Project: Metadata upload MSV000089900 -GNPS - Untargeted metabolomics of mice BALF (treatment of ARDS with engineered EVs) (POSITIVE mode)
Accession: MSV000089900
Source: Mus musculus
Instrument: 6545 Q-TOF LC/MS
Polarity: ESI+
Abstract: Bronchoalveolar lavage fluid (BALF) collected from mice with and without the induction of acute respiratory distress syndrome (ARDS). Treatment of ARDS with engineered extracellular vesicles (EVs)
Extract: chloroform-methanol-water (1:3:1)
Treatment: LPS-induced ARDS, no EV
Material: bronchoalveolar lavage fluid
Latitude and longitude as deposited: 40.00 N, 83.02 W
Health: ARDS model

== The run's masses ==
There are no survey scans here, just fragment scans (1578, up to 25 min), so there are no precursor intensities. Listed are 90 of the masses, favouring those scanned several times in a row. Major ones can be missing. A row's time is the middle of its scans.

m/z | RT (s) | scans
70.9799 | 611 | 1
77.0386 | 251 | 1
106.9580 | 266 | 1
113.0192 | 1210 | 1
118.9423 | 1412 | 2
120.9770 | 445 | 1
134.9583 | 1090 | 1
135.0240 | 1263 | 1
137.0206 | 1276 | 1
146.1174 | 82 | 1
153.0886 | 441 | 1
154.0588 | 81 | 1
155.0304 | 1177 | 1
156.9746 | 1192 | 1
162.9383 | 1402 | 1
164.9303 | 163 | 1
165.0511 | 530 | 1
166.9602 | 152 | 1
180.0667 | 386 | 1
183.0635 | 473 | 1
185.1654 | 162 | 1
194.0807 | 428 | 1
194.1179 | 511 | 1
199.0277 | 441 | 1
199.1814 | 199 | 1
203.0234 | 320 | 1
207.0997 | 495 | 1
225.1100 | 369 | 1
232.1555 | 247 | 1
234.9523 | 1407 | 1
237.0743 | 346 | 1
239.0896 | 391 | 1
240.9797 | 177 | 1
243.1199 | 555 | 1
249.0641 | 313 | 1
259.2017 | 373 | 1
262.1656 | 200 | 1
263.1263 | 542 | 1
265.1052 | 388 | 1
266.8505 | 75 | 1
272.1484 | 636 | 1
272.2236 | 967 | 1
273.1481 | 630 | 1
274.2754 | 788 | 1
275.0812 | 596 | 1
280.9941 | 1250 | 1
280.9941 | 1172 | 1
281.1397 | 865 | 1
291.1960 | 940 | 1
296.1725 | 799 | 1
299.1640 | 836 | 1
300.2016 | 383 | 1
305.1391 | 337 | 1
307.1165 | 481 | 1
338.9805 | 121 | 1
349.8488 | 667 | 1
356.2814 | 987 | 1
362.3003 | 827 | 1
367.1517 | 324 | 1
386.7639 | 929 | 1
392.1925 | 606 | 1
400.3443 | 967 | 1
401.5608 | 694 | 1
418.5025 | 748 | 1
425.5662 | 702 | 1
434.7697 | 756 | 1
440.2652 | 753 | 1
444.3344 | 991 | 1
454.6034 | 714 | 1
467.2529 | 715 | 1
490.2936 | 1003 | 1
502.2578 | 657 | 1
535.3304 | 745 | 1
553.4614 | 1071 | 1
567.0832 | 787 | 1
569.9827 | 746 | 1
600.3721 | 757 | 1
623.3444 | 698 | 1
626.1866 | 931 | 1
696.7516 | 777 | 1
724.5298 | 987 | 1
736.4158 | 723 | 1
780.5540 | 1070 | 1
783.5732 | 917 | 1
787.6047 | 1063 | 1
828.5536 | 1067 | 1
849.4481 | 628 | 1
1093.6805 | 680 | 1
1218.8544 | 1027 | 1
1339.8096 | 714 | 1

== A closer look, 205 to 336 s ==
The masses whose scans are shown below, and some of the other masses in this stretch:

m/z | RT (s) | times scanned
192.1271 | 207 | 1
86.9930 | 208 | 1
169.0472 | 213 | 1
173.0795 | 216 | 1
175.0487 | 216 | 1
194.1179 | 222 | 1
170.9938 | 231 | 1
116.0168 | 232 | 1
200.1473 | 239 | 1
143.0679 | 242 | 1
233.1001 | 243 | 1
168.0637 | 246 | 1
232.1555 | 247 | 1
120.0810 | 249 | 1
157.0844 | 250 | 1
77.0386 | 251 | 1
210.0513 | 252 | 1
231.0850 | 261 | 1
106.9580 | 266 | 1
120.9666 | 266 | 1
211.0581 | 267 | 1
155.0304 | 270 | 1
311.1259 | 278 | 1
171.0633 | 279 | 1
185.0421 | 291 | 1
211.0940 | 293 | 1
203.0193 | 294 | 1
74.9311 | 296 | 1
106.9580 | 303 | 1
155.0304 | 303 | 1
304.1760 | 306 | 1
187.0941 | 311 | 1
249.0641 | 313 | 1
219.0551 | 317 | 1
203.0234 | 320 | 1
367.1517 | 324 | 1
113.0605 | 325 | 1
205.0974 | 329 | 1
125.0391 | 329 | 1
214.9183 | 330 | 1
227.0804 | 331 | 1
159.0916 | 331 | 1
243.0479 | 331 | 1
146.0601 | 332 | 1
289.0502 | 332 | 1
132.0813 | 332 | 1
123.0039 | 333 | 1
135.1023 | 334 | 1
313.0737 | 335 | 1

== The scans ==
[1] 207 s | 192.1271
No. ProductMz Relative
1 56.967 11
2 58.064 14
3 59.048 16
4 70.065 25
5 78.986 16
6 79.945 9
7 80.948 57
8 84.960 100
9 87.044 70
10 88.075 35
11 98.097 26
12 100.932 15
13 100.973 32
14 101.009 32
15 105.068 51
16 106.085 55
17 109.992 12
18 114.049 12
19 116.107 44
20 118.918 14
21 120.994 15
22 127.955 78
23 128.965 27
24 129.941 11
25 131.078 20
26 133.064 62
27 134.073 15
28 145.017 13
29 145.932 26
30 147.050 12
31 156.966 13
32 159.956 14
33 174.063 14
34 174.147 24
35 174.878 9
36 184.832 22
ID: No annotation.

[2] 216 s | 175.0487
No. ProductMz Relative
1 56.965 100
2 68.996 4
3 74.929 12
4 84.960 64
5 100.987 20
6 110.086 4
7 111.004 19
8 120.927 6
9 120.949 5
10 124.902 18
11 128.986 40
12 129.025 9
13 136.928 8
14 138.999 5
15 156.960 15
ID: Composition C7H8N2NaO2+; not identified further. This ion alone may not settle the call. Some main peaks are unassigned, so the spectrum may be mixed.

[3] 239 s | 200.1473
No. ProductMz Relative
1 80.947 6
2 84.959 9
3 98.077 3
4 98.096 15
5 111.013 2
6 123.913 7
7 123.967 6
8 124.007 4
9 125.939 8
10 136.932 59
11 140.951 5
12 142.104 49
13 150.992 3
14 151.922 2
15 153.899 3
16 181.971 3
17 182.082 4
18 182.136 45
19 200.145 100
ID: Mass differences fit H2O to 182.136.

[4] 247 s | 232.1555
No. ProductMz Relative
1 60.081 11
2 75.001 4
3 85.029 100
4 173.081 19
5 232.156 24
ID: acylcarnitine; CAR 4:0; C11H21NO4; [M+H]+.
Assigned peaks: 60.081 C3H10N+ | 85.029 C4H5O2+ | 173.081 C8H13O4+ | 232.156 C11H22NO4+ (precursor)

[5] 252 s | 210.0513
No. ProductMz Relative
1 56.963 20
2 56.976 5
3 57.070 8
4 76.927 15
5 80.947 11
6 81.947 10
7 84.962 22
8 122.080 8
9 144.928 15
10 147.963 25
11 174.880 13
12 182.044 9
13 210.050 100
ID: No confident match or formula.

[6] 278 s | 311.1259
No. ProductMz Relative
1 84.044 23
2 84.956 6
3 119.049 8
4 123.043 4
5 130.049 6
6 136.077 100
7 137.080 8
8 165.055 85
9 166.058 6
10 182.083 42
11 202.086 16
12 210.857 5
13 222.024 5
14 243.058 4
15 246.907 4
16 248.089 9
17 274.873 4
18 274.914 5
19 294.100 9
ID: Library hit: Glutamyltyrosine; C14H18N2O6; [M+H]+; OC(=O)C(Cc1ccc(O)cc1)N=C(O)CCC(N)C(=O)O. (Organic acids and derivatives / Carboxylic acids and derivatives).
Assigned peaks: 84.044 C4H6NO+ | 119.049 C8H7O+ | 123.043 C7H7O2+ | 130.049 C5H8NO3+ | 136.077 C8H10NO+ tyrosine immonium | 165.055 C9H9O3+ (*C(Cc1ccc(O)cc1)C(=O)O) | 182.083 C9H12NO3+ | 202.086 C12H12NO2+ | 248.089 C13H14NO4+ | 294.100 C14H16NO6+

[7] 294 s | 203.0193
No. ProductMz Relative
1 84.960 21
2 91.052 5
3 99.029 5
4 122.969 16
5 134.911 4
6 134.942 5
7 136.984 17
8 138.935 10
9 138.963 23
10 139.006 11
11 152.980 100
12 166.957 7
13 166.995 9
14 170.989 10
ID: Likely inorganic or metal-containing ion.

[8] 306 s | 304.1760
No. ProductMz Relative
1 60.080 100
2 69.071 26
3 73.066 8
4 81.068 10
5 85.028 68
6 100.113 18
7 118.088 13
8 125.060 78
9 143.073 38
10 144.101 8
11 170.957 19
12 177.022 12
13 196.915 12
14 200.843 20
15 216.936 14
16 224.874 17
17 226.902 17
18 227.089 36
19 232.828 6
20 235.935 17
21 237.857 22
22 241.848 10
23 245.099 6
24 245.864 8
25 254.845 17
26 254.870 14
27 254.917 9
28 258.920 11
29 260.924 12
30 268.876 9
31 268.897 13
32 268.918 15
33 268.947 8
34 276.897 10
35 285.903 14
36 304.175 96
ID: acylcarnitine; CAR 7:1;O2; C14H25NO6; [M+H]+.
Assigned peaks: 60.080 C3H10N+ | 69.071 C5H9+ | 73.066 C4H9O+ | 81.068 C6H9+ | 85.028 C4H5O2+ | 100.113 C6H14N+ | 118.088 C5H12NO2+ | 125.060 C7H9O2+ | 144.101 C7H14NO2+ | 304.175 C14H26NO6+ (precursor)

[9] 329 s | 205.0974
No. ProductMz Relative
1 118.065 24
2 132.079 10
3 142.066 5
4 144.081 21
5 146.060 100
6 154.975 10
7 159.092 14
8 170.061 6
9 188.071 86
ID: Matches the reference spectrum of Tryptophan. Formula C11H12N2O2, ion [M+H]+, structure [nH]1cc(CC(N)C(=O)O)c2ccccc12. Could also be O=C(O)CNCc1c[nH]c2ccccc12.
Assigned peaks: 118.065 C8H8N+ | 132.079 C9H10N+ | 142.066 C10H8N+ | 144.081 C10H10N+ | 146.060 C9H8NO+ | 159.092 C10H11N2+ | 170.061 C11H8NO+ | 188.071 C11H10NO2+

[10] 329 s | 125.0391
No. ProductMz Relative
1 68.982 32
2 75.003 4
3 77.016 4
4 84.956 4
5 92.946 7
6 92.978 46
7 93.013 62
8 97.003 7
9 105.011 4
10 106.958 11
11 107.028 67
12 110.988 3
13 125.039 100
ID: Likely aluminium adduct ion: AlC2H10O4+.

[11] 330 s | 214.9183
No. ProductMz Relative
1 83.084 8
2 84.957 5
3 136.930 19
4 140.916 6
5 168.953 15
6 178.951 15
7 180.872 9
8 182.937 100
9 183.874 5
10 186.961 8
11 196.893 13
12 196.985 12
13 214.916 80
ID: Likely inorganic or metal-containing ion. This scan alone may not settle the call.

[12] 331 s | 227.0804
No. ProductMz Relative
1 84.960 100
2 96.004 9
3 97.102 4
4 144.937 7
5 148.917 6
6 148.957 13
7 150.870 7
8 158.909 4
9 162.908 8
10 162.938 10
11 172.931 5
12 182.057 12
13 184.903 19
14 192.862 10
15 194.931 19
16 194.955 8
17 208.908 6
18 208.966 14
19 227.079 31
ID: Comes out with scan 9, and together they fit one molecule, C11H12N2O2, as [M+H]+ there and [M+Na]+ here. That would make the ion C11H12N2NaO2+.

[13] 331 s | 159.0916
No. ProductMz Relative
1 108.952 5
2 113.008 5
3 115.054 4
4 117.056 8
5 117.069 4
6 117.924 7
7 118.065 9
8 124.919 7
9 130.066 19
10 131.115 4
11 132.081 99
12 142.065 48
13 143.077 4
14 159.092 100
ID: C10H11N2+; most likely C10H10N2 as [M+H]+. No structure assigned.
Assigned peaks: 115.054 C9H7+ | 117.069 C9H9+ | 118.065 C8H8N+ | 130.066 C9H8N+ | 132.081 C9H10N+ | 142.065 C10H8N+ | 159.092 C10H11N2+ (precursor)
Chance of each structure for C10H10N2 [M+H]+: 1,2,3,4-tetrahydropyrrolo[2,3-b]indole, c1ccc2c3c([nH]c2c1)NCC3: 14% | something else: 86%

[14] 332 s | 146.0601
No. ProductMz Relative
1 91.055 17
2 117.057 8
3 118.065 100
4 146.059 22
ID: Composition C9H8NO+; not identified further. This scan alone may not settle the call.
Assigned peaks: 91.055 C7H7+ | 118.065 C8H8N+ | 146.059 C9H8NO+ (precursor)

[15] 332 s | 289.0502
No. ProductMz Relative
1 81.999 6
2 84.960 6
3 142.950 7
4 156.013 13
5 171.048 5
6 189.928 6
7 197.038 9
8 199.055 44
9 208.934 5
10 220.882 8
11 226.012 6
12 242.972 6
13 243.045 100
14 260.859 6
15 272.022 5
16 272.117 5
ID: Tentative composition C10H13N2O6S+.
Assigned peaks: 156.013 C6H6NO2S+ | 171.048 C8H11O2S+ | 197.038 C8H9N2O2S+ | 199.055 C8H11N2O2S+ | 243.045 C9H11N2O4S+ | 272.022 C10H10NO6S+

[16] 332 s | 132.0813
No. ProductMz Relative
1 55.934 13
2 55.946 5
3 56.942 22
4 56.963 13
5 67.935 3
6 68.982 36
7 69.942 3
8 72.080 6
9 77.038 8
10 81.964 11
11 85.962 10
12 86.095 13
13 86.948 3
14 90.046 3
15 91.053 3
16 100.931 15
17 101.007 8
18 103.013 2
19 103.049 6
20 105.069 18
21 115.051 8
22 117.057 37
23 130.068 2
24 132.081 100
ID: Composition C9H10N+; not identified further.

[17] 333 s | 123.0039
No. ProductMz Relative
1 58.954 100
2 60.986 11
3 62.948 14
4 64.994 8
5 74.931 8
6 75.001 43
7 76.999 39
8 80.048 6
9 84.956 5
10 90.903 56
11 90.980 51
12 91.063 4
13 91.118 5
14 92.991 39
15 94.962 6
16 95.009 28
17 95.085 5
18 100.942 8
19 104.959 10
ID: Likely inorganic or metal-containing ion. This scan alone may not settle the call.

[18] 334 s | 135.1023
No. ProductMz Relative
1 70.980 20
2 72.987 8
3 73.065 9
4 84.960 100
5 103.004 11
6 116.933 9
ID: Tentative composition C6H15O3+. Some main peaks are unassigned, so the spectrum may be mixed.

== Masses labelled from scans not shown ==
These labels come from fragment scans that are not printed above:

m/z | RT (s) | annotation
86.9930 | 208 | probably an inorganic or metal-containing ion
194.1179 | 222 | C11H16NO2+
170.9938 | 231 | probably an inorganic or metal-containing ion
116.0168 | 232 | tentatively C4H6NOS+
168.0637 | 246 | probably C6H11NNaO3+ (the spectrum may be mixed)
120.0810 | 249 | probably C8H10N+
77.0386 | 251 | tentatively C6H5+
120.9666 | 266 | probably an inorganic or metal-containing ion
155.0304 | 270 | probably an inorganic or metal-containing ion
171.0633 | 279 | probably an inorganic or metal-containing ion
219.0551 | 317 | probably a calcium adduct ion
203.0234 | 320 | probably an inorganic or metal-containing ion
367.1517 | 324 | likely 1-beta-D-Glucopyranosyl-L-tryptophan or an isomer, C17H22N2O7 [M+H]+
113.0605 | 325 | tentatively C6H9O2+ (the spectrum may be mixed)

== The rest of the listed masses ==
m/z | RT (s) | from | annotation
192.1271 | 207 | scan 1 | unassigned
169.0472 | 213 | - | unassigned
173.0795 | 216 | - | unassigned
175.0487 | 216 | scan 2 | probably C7H8N2NaO2+ (the spectrum may be mixed)
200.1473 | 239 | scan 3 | unassigned
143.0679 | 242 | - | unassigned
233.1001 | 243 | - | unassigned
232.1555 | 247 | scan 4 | CAR 4:0, C11H21NO4 [M+H]+
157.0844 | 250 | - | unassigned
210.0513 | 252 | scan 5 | unassigned
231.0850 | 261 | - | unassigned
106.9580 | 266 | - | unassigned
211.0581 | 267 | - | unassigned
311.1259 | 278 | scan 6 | putatively Glutamyltyrosine, C14H18N2O6 [M+H]+
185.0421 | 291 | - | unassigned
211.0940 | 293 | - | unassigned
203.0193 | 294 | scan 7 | probably an inorganic or metal-containing ion
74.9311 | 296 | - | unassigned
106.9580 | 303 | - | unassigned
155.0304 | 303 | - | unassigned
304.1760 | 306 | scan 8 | CAR 7:1;O2, C14H25NO6 [M+H]+
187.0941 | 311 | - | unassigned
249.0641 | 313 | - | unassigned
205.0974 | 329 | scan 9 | putatively Tryptophan or an isomer, C11H12N2O2 [M+H]+
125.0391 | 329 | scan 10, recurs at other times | probably an aluminium adduct ion (perhaps background, or a peak's tail)
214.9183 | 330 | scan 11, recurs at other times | probably an inorganic or metal-containing ion (perhaps background, or a peak's tail)
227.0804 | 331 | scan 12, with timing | probably [M+Na]+ of the molecule that gives 205.0974 (putatively Tryptophan or an isomer)
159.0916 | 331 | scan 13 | probably C10H10N2 [M+H]+
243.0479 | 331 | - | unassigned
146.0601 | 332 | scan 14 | probably C9H8NO+
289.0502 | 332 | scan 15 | tentatively C10H13N2O6S+
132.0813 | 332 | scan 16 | probably C9H10N+
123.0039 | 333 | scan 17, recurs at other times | probably an inorganic or metal-containing ion (perhaps background, or a peak's tail)
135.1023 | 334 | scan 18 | tentatively C6H15O3+ (the spectrum may be mixed)
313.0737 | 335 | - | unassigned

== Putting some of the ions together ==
- At 329 s, 2 masses probably come from one molecule, putatively Tryptophan or an isomer (C11H12N2O2): 205.0974 [M+H]+ and 227.0804 [M+Na]+.